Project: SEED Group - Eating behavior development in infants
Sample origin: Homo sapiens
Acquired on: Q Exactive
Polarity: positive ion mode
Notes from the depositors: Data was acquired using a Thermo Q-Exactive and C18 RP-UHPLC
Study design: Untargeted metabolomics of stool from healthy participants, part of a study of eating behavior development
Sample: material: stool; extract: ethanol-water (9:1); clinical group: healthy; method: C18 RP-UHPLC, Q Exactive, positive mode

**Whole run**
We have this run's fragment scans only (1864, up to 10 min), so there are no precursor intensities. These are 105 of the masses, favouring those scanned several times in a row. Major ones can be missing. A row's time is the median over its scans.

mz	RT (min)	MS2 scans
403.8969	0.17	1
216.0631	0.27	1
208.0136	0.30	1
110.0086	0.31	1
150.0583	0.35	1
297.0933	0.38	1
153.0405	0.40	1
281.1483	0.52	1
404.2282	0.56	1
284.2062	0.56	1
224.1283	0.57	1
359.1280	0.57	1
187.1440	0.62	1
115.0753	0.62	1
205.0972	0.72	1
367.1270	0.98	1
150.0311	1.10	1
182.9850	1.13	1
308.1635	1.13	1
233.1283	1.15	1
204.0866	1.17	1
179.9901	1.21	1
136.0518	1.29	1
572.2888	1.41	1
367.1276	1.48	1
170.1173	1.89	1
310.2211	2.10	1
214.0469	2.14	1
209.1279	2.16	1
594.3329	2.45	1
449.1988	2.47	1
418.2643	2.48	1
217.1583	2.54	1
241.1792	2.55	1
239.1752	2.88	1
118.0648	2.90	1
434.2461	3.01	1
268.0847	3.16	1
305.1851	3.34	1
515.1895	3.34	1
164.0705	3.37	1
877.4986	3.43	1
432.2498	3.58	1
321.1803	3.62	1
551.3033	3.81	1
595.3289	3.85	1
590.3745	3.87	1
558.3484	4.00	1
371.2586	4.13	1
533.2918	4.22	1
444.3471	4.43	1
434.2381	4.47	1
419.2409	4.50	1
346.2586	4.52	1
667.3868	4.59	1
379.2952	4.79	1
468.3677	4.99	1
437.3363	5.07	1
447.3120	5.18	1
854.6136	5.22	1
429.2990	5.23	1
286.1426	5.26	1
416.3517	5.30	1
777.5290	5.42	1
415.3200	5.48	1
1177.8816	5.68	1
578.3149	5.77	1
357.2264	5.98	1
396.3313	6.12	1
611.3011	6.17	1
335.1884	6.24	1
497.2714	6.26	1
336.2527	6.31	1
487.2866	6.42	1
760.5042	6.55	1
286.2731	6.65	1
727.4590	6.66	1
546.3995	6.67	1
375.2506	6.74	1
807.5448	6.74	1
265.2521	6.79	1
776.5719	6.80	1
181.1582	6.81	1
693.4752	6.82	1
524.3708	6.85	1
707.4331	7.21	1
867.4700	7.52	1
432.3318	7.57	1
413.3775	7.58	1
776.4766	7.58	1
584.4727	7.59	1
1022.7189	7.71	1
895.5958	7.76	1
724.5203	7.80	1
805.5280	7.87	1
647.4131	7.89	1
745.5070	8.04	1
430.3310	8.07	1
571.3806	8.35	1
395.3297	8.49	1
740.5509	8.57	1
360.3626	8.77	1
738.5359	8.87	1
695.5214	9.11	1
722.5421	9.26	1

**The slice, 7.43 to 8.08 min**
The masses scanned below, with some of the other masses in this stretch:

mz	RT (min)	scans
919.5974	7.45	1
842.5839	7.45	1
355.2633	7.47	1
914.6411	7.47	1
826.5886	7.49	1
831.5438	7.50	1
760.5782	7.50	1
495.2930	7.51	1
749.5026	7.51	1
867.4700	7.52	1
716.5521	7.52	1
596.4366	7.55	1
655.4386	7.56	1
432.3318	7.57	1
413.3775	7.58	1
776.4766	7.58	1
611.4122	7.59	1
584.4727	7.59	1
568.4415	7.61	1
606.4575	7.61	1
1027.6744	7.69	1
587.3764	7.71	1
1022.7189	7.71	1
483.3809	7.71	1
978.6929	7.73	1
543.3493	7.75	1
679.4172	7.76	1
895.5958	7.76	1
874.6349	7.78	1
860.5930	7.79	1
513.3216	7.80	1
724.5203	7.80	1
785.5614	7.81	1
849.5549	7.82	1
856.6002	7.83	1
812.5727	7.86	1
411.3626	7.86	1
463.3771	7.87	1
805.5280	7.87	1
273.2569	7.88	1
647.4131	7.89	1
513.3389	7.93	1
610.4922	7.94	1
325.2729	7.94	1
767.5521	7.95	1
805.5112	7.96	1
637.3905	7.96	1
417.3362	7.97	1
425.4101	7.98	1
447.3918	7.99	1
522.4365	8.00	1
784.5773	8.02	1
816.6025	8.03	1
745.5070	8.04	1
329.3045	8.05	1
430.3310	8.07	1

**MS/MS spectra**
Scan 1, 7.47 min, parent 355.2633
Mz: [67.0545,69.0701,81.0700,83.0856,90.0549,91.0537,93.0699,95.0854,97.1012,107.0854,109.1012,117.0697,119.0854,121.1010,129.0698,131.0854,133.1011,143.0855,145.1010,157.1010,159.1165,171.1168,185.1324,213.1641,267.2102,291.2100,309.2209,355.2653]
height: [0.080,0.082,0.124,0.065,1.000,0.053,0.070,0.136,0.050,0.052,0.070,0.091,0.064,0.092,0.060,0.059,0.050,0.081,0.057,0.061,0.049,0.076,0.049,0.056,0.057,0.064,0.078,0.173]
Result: Low-mass fragments fit 171.1168 C13H15+, 157.1010 C12H13+, 145.1010 C11H13+, 143.0855 C11H11+, 131.0854 C10H11+, 129.0698 C10H9+, 121.1010 C9H13+, 119.0854 C9H11+, 117.0697 C9H9+, 109.1012 C8H13+, 107.0854 C8H11+, 97.1012 C7H13+, 95.0854 C7H11+, 93.0699 C7H9+, 91.0537 C7H7+, 90.0549 C3H8NO2+, 83.0856 C6H11+, 81.0700 C6H9+, 69.0701 C5H9+, 67.0545 C5H7+.

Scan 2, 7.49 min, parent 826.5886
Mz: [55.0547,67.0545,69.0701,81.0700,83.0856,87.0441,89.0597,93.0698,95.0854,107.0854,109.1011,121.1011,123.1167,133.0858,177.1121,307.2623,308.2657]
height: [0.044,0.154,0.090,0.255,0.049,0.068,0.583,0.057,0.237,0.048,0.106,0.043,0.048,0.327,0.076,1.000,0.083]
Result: Ion C42H84NO14+, likely [M+NH4]+ of C42H80O14; structure open.
Structure candidates for C42H80O14 [M+NH4]+, most likely first:
- CCCCCC=CCC=CCCCCCCCC(=O)OCCOCCOCCOCCOCCOCCOCCOCCOCCOCCOCCOCCO (in silico), p=0.18
- other, p=0.82
Assigned peaks:
- 307.2623: C20H35O2+
- 177.1121: C8H17O4+
- 133.0858: C6H13O3+
- 123.1167: C9H15+
- 121.1011: C9H13+
- 109.1011: C8H13+
- 107.0854: C8H11+
- 95.0854: C7H11+
- 93.0698: C7H9+
- 89.0597: C4H9O2+
- 87.0441: C4H7O2+
- 83.0856: C6H11+
- 81.0700: C6H9+
- 69.0701: C5H9+
- 67.0545: C5H7+
- 55.0547: C4H7+

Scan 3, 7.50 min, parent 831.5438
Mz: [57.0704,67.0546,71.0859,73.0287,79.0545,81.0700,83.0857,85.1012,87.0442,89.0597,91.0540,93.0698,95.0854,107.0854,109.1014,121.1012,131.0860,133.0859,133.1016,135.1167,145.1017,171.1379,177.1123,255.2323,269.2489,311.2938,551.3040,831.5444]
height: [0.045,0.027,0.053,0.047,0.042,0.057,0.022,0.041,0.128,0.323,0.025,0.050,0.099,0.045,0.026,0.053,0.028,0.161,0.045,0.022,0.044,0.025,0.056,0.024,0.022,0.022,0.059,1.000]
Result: Comes out with scan 2, and together they fit one molecule, C42H80O14, as [M+NH4]+ there and [M+Na]+ here. That would make the ion C42H80NaO14+.
Assigned peaks:
- 831.5444: C42H80NaO14+ precursor
- 311.2938: C20H39O2+
- 255.2323: C16H31O2+
- 177.1123: C8H17O4+
- 171.1379: C10H19O2+
- 145.1017: C11H13+
- 135.1167: C10H15+
- 133.1016: C10H13+
- 133.0859: C6H13O3+
- 131.0860: C10H11+
- 121.1012: C9H13+
- 109.1014: C8H13+
- 107.0854: C8H11+
- 95.0854: C7H11+
- 93.0698: C7H9+
- 91.0540: C7H7+
- 89.0597: C4H9O2+
- 87.0442: C4H7O2+
- 85.1012: C6H13+
- 83.0857: C6H11+
- 81.0700: C6H9+
- 79.0545: C6H7+
- 73.0287: C3H5O2+
- 71.0859: C5H11+
- 67.0546: C5H7+
- 57.0704: C4H9+

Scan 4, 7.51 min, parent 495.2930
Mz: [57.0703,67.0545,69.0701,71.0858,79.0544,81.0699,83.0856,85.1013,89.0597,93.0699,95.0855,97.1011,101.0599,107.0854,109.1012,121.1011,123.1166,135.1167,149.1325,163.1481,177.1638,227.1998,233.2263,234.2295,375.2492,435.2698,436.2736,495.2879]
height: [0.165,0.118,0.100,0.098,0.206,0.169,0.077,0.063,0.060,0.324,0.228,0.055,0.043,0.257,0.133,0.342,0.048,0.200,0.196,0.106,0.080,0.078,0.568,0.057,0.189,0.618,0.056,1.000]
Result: Ranked ion formulas (unconfirmed): C25H44NaO8+ 0.11. Low-mass fragments fit 163.1481 C12H19+, 149.1325 C11H17+, 135.1167 C10H15+, 123.1166 C9H15+, 121.1011 C9H13+, 109.1012 C8H13+, 107.0854 C8H11+, 101.0599 C5H9O2+, 97.1011 C7H13+, 95.0855 C7H11+, 93.0699 C7H9+, 89.0597 C4H9O2+, 85.1013 C6H13+, 83.0856 C6H11+, 81.0699 C6H9+, 79.0544 C6H7+, 71.0858 C5H11+, 69.0701 C5H9+, 67.0545 C5H7+, 57.0703 C4H9+.

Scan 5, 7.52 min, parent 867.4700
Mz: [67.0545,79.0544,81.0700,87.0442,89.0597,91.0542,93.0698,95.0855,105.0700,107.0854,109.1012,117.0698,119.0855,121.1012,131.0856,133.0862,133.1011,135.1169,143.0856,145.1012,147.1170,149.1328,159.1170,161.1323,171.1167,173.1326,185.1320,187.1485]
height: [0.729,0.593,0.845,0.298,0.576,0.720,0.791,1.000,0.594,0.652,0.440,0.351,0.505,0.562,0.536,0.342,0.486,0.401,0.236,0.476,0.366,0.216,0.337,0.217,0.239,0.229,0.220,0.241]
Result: Ion C43H72NaO16+, likely [M+Na]+ of C43H72O16; structure open. This ion alone may not settle the call.
Assigned peaks:
- 187.1485: C14H19+
- 185.1320: C14H17+
- 173.1326: C13H17+
- 171.1167: C13H15+
- 161.1323: C12H17+
- 159.1170: C12H15+
- 149.1328: C11H17+
- 147.1170: C11H15+
- 145.1012: C11H13+
- 143.0856: C11H11+
- 135.1169: C10H15+
- 133.1011: C10H13+
- 133.0862: C6H13O3+
- 131.0856: C10H11+
- 121.1012: C9H13+
- 119.0855: C9H11+
- 117.0698: C9H9+
- 109.1012: C8H13+
- 107.0854: C8H11+
- 105.0700: C8H9+
- 95.0855: C7H11+
- 93.0698: C7H9+
- 91.0542: C7H7+
- 89.0597: C4H9O2+
- 87.0442: C4H7O2+
- 81.0700: C6H9+
- 79.0544: C6H7+
- 67.0545: C5H7+

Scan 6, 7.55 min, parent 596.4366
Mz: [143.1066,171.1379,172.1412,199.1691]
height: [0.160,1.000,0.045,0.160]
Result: Tentatively CCCCCCCC(=O)OCCOCCOCCOCCOCCOCCOCCOC(=O)CCCCCCC (C30H58O10, [M+NH4]+).
Structure candidates for C30H58O10 [M+NH4]+, most likely first:
- CCCCCCCC(=O)OCCOCCOCCOCCOCCOCCOCCOC(=O)CCCCCCC, p=0.53
- CCCCCCCCCC(=O)OCCOCCOCCOCCOCCOCCOCCOC(=O)CCCCC, p=0.22
- CCCCCCCC(=O)OCCOCCOCCOCCOCCOCCOCCOC(=O)C(CC)CCCC, p=0.04
- other, p=0.21
Assigned peaks:
- 199.1691: C12H23O2+
- 171.1379: C10H19O2+
- 143.1066: C8H15O2+

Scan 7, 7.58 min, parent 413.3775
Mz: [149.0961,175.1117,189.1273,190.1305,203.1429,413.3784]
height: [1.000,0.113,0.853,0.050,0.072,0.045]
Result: Tentatively alpha-Tocopherol, Cc1c(C)c2c(c(C)c1O)CCC(C)(CCCC(C)CCCC(C)CCCC(C)C)O2 or a related isomer (C29H50O2, [M+H-H2O]+). Likely class: Prenol lipids.
Assigned peaks:
- 413.3784: C29H49O+ precursor
- 203.1429: C14H19O+
- 189.1273: C13H17O+
- 175.1117: C12H15O+
- 149.0961: C10H13O+

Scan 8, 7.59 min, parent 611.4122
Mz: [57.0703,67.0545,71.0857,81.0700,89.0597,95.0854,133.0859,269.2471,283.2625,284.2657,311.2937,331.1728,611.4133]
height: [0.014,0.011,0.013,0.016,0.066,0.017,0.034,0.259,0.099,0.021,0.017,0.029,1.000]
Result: Ion C32H60NaO9+, likely [M+Na]+ of C32H60O9; structure open. Likely class: Fatty Acyls. This ion alone may not settle the call.
Assigned peaks:
- 611.4133: C32H60NaO9+ precursor
- 331.1728: C14H28NaO7+
- 311.2937: C20H39O2+
- 283.2625: C18H35O2+
- 269.2471: C17H33O2+
- 95.0854: C7H11+
- 81.0700: C6H9+
- 71.0857: C5H11+
- 67.0545: C5H7+
- 57.0703: C4H9+

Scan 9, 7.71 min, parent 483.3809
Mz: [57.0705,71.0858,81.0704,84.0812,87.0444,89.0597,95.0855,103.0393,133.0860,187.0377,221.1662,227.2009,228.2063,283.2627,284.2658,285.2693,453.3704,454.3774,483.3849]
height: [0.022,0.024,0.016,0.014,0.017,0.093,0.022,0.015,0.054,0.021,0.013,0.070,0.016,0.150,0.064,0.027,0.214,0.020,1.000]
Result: Mass differences fit CH2O to 453.3704. Low-mass fragments fit 133.0860 C6H13O3+, 103.0393 C4H7O3+, 95.0855 C7H11+, 89.0597 C4H9O2+, 87.0444 C4H7O2+, 84.0812 C5H10N+, 81.0704 C6H9+, 71.0858 C5H11+, 57.0705 C4H9+.

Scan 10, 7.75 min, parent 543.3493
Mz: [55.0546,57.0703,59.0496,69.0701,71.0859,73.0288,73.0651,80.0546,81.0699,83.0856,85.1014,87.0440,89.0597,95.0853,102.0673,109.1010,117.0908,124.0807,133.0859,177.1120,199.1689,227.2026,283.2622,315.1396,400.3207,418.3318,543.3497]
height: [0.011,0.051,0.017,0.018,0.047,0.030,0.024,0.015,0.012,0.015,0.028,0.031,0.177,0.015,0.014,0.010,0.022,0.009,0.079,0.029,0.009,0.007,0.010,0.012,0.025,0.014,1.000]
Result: Low-mass fragments fit 133.0859 C6H13O3+, 109.1010 C8H13+, 95.0853 C7H11+, 89.0597 C4H9O2+, 87.0440 C4H7O2+, 85.1014 C6H13+, 83.0856 C6H11+, 81.0699 C6H9+, 73.0651 C4H9O+, 73.0288 C3H5O2+, 71.0859 C5H11+, 69.0701 C5H9+, 59.0496 C3H7O+, 57.0703 C4H9+, 55.0546 C4H7+.

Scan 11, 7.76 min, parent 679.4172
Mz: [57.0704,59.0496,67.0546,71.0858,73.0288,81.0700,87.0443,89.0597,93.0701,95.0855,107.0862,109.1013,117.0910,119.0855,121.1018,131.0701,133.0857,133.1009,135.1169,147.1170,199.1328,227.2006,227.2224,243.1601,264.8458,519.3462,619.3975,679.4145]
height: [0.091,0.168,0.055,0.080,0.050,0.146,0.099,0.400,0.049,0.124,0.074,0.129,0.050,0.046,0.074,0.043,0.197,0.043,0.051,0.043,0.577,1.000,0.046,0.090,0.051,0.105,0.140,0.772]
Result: Mass differences fit C2H4O2 to 619.3975. Low-mass fragments fit 135.1169 C10H15+, 121.1018 C9H13+, 109.1013 C8H13+, 107.0862 C8H11+, 95.0855 C7H11+, 89.0597 C4H9O2+, 87.0443 C4H7O2+, 81.0700 C6H9+, 73.0288 C3H5O2+, 71.0858 C5H11+, 67.0546 C5H7+, 59.0496 C3H7O+, 57.0704 C4H9+.

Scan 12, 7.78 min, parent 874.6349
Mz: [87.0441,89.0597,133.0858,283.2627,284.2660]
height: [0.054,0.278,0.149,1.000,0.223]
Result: Low-mass fragments fit 133.0858 C6H13O3+, 89.0597 C4H9O2+, 87.0441 C4H7O2+.

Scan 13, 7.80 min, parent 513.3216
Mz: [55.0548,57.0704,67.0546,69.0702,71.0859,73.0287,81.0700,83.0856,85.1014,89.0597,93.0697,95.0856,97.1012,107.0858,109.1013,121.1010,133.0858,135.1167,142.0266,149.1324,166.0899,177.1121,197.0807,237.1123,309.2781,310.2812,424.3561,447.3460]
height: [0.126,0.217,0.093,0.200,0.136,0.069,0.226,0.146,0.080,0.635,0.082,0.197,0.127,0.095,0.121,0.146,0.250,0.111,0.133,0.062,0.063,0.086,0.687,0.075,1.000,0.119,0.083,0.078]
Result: Low-mass fragments fit 149.1324 C11H17+, 135.1167 C10H15+, 133.0858 C6H13O3+, 121.1010 C9H13+, 109.1013 C8H13+, 107.0858 C8H11+, 97.1012 C7H13+, 95.0856 C7H11+, 93.0697 C7H9+, 89.0597 C4H9O2+, 85.1014 C6H13+, 83.0856 C6H11+, 81.0700 C6H9+, 73.0287 C3H5O2+, 71.0859 C5H11+, 69.0702 C5H9+, 67.0546 C5H7+, 57.0704 C4H9+, 55.0548 C4H7+.

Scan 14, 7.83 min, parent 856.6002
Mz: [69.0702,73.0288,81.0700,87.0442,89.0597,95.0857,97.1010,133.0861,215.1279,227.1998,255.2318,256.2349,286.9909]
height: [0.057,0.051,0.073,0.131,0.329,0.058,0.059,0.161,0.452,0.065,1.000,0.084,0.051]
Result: Ion C43H86NO15+, likely [M+NH4]+ of C43H82O15; structure open.
Structure candidates for C43H82O15 [M+NH4]+, most likely first:
- CCCCCCCCCCCCCC(=O)OCCOCCOCCOCCOCCOCCOCCOCCOCCOCCOC(=O)CCCCCCCC(=O)O (in silico), p=0.13
- other, p=0.87
Assigned peaks:
- 255.2318: C16H31O2+
- 227.1998: C14H27O2+
- 215.1279: C11H19O4+
- 133.0861: C6H13O3+
- 97.1010: C7H13+
- 95.0857: C7H11+
- 89.0597: C4H9O2+
- 87.0442: C4H7O2+
- 81.0700: C6H9+
- 73.0288: C3H5O2+
- 69.0702: C5H9+

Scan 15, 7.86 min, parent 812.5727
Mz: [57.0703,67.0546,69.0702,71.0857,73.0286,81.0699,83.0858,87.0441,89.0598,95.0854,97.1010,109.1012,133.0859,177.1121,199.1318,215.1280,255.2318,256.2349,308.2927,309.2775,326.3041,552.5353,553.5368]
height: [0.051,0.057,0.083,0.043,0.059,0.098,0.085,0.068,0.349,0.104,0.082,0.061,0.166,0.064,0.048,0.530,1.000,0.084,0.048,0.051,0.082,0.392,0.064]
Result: Ion formula probably C41H82NO14+. A better scan would help confirm this.
Assigned peaks:
- 552.5353: C35H70NO3+
- 326.3041: C20H40NO2+
- 309.2775: C20H37O2+
- 255.2318: C16H31O2+
- 215.1280: C11H19O4+
- 199.1318: C11H19O3+
- 177.1121: C8H17O4+
- 133.0859: C6H13O3+
- 109.1012: C8H13+
- 97.1010: C7H13+
- 95.0854: C7H11+
- 89.0598: C4H9O2+
- 87.0441: C4H7O2+
- 83.0858: C6H11+
- 81.0699: C6H9+
- 73.0286: C3H5O2+
- 71.0857: C5H11+
- 69.0702: C5H9+
- 67.0546: C5H7+
- 57.0703: C4H9+

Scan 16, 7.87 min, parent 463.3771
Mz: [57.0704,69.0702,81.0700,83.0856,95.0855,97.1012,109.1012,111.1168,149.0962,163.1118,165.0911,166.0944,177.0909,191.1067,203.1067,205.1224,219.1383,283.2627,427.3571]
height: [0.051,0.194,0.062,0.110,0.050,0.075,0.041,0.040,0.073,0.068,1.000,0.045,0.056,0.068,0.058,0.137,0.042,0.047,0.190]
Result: Tentatively Cc1c(C)c2c(c(C)c1O)CCC(C)(CCCC(C)CCCC(C)(O)CCCC(C)(C)O)O2 or a related isomer (C29H50O4, [M+H]+). Likely class: Prenol lipids.
Structure candidates for C29H50O4 [M+H]+, most likely first:
- Cc1c(C)c2c(c(C)c1O)CCC(C)(CCCC(C)CCCC(C)(O)CCCC(C)(C)O)O2, p=0.15
- Cc1c(C)c2c(c(C)c1O)CCC(C)(CCCC(C)CC(O)CC(C)CCCC(C)(C)O)O2, p=0.05
- other, p=0.80
Assigned peaks:
- 427.3571: C29H47O2+ (loss of 2 H2O)
- 283.2627: C18H35O2+
- 219.1383: C14H19O2+
- 205.1224: C13H17O2+
- 203.1067: C13H15O2+
- 191.1067: C12H15O2+
- 177.0909: C11H13O2+
- 165.0911: C10H13O2+
- 163.1118: C11H15O+
- 149.0962: C10H13O+
- 111.1168: C8H15+
- 109.1012: C8H13+
- 97.1012: C7H13+
- 95.0855: C7H11+
- 83.0856: C6H11+
- 81.0700: C6H9+
- 69.0702: C5H9+
- 57.0704: C4H9+

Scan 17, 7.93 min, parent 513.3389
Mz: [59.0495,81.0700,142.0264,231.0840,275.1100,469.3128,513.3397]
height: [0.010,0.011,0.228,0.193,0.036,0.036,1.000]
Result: Ion formula probably C26H50NaO8+.
Assigned peaks:
- 513.3397: C26H50NaO8+ precursor
- 469.3128: C24H46NaO7+ (loss of C2H4O)
- 275.1100: C10H20NaO7+
- 231.0840: C8H16NaO6+
- 142.0264: C6H6O4+•
- 81.0700: C6H9+
- 59.0495: C3H7O+

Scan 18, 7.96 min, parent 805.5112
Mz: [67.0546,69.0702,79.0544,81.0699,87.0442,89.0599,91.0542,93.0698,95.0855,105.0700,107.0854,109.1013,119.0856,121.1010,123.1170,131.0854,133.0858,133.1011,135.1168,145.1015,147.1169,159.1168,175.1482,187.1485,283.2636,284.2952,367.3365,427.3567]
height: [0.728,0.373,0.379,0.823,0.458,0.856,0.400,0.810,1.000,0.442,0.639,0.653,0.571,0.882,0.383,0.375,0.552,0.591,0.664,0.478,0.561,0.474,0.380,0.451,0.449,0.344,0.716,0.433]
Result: Low-mass fragments fit 159.1168 C12H15+, 147.1169 C11H15+, 145.1015 C11H13+, 135.1168 C10H15+, 133.1011 C10H13+, 131.0854 C10H11+, 123.1170 C9H15+, 121.1010 C9H13+, 119.0856 C9H11+, 109.1013 C8H13+, 107.0854 C8H11+, 105.0700 C8H9+, 95.0855 C7H11+, 93.0698 C7H9+, 91.0542 C7H7+, 89.0599 C4H9O2+, 87.0442 C4H7O2+, 81.0699 C6H9+, 79.0544 C6H7+, 69.0702 C5H9+, 67.0546 C5H7+.

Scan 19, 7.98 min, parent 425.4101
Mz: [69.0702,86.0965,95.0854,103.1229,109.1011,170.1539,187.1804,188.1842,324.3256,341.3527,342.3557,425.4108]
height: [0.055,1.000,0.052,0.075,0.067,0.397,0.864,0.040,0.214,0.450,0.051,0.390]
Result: Ion C26H53N2O2+, likely [M+H]+ of C26H52N2O2; structure open. Likely class: Fatty Acyls.
Assigned peaks:
- 425.4108: C26H53N2O2+ precursor
- 341.3527: C21H45N2O+ (loss of C5H8O)
- 324.3256: C21H42NO+
- 187.1804: C10H23N2O+
- 170.1539: C10H20NO+
- 109.1011: C8H13+
- 103.1229: C5H15N2+
- 95.0854: C7H11+
- 86.0965: C5H12N+
- 69.0702: C5H9+

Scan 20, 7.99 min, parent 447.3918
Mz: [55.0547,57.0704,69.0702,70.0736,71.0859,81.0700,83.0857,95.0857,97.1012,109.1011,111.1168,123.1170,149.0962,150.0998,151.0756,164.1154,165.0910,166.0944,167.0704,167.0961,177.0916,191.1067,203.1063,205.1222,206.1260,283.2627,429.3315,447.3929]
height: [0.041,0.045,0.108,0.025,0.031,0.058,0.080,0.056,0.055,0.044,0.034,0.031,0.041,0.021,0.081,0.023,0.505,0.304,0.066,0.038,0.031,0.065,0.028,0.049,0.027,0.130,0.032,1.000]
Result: Appears at about the same time as scan 19, and together they fit one molecule, C26H52N2O2, as [M+H]+ there and [M+Na]+ here. That would make the ion C26H52N2NaO2+.
Assigned peaks:
- 447.3929: C26H52N2NaO2+ precursor
- 283.2627: C18H35O2+
- 165.0910: C10H13O2+
- 151.0756: C9H11O2+
- 149.0962: C10H13O+
- 123.1170: C9H15+
- 111.1168: C8H15+
- 109.1011: C8H13+
- 97.1012: C7H13+
- 95.0857: C7H11+
- 83.0857: C6H11+
- 81.0700: C6H9+
- 71.0859: C5H11+
- 69.0702: C5H9+
- 57.0704: C4H9+
- 55.0547: C4H7+

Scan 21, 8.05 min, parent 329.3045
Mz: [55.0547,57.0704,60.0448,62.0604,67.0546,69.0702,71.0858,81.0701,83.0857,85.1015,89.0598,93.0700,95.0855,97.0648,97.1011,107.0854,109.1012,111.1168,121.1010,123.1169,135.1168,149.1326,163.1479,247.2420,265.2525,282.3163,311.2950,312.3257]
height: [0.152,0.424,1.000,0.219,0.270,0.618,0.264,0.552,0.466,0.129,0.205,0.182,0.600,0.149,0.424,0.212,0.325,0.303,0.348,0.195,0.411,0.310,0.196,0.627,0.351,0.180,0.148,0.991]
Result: Ion C20H41O3+, likely [M+H]+ of C20H40O3; structure open. Likely class: Fatty Acyls.
Structure candidates for C20H40O3 [M+H]+, most likely first:
- ethyl 10-hydroxyoctadecanoate, CCCCCCCCC(O)CCCCCCCCC(=O)OCC, p=0.07
- ethyl 9-hydroxyoctadecanoate, CCCCCCCCCC(O)CCCCCCCC(=O)OCC, p=0.04
- ethyl 12-hydroxyoctadecanoate, CCCCCCC(O)CCCCCCCCCCC(=O)OCC, p=0.04
- ethyl 11-hydroxyoctadecanoate, CCCCCCCC(O)CCCCCCCCCC(=O)OCC, p=0.04
- other, p=0.81
Assigned peaks:
- 311.2950: C20H39O2+ (loss of H2O)
- 265.2525: C18H33O+
- 247.2420: C18H31+
- 163.1479: C12H19+
- 149.1326: C11H17+
- 135.1168: C10H15+
- 123.1169: C9H15+
- 121.1010: C9H13+
- 111.1168: C8H15+
- 109.1012: C8H13+
- 107.0854: C8H11+
- 97.1011: C7H13+
- 97.0648: C6H9O+
- 95.0855: C7H11+
- 93.0700: C7H9+
- 85.1015: C6H13+
- 83.0857: C6H11+
- 81.0701: C6H9+
- 71.0858: C5H11+
- 69.0702: C5H9+
- 67.0546: C5H7+
- 57.0704: C4H9+
- 55.0547: C4H7+

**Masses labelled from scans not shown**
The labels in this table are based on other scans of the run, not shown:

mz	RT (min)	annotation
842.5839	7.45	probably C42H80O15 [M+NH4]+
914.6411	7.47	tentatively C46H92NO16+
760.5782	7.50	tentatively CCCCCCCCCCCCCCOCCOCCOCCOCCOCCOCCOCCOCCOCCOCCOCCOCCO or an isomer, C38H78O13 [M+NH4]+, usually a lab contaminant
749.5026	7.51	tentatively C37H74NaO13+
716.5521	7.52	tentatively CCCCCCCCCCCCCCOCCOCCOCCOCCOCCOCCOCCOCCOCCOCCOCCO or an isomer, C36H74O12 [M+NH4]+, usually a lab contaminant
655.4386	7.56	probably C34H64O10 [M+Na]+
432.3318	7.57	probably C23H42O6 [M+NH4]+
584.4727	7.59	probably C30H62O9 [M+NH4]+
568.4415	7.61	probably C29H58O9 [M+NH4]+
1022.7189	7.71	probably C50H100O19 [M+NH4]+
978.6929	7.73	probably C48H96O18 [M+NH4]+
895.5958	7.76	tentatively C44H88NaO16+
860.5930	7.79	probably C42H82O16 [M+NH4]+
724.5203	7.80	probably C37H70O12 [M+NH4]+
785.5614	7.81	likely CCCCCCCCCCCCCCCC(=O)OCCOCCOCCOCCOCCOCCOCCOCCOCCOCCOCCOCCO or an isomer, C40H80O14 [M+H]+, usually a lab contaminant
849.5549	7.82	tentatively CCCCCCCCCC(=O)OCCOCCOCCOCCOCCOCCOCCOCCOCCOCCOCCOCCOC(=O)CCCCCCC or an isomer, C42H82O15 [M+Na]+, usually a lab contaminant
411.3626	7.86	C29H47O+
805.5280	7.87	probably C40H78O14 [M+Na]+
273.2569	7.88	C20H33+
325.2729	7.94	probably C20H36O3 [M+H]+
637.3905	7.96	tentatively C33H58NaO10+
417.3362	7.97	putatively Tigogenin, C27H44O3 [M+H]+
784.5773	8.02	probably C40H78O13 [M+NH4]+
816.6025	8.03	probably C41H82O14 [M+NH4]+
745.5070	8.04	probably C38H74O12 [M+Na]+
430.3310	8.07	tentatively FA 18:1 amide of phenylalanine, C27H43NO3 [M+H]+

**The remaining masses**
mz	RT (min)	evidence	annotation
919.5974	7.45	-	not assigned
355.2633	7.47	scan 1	not assigned
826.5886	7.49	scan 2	probably C42H80O14 [M+NH4]+
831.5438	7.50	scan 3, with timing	probably [M+Na]+ of the molecule that gives 826.5886 (C42H80O14)
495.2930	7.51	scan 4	not assigned
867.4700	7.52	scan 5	probably C43H72O16 [M+Na]+
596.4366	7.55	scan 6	tentatively CCCCCCCC(=O)OCCOCCOCCOCCOCCOCCOCCOC(=O)CCCCCCC, C30H58O10 [M+NH4]+, usually a lab contaminant
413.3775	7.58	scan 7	tentatively alpha-Tocopherol or an isomer, C29H50O2 [M+H-H2O]+
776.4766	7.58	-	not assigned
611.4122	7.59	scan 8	probably C32H60O9 [M+Na]+
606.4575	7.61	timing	probably [M+NH4]+ of the molecule that gives 611.4122 (C32H60O9)
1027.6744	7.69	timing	probably [M+Na]+ of the molecule that gives 1022.7189 (C50H100O19)
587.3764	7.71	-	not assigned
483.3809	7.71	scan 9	not assigned
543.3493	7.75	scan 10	not assigned
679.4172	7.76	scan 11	not assigned
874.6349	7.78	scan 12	not assigned
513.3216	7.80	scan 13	not assigned
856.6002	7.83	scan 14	probably C43H82O15 [M+NH4]+
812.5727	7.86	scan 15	tentatively C41H82NO14+
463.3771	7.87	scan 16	tentatively Cc1c(C)c2c(c(C)c1O)CCC(C)(CCCC(C)CCCC(C)(O)CCCC(C)(C)O)O2 or an isomer, C29H50O4 [M+H]+
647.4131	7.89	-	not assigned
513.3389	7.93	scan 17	tentatively C26H50NaO8+
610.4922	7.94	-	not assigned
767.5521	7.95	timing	probably [M+H]+ of the molecule that gives 784.5773 (C40H78O13)
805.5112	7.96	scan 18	not assigned
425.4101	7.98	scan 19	probably C26H52N2O2 [M+H]+
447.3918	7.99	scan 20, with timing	probably [M+Na]+ of the molecule that gives 425.4101 (C26H52N2O2)
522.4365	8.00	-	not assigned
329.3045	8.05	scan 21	probably C20H40O3 [M+H]+

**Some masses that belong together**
- At 7.49 min, 2 masses probably come from one molecule, C42H80O14: 826.5886 [M+NH4]+ and 831.5438 [M+Na]+.
- At 7.59 min, 2 masses probably come from one molecule, C32H60O9: 611.4122 [M+Na]+ and 606.4575 [M+NH4]+.
- At 7.71 min, 2 masses probably come from one molecule, C50H100O19: 1022.7189 [M+NH4]+ and 1027.6744 [M+Na]+.
- At 7.98 min, 2 masses probably come from one molecule, C26H52N2O2: 425.4101 [M+H]+ and 447.3918 [M+Na]+.
- At 8.02 min, 2 masses probably come from one molecule, C40H78O13: 784.5773 [M+NH4]+ and 767.5521 [M+H]+.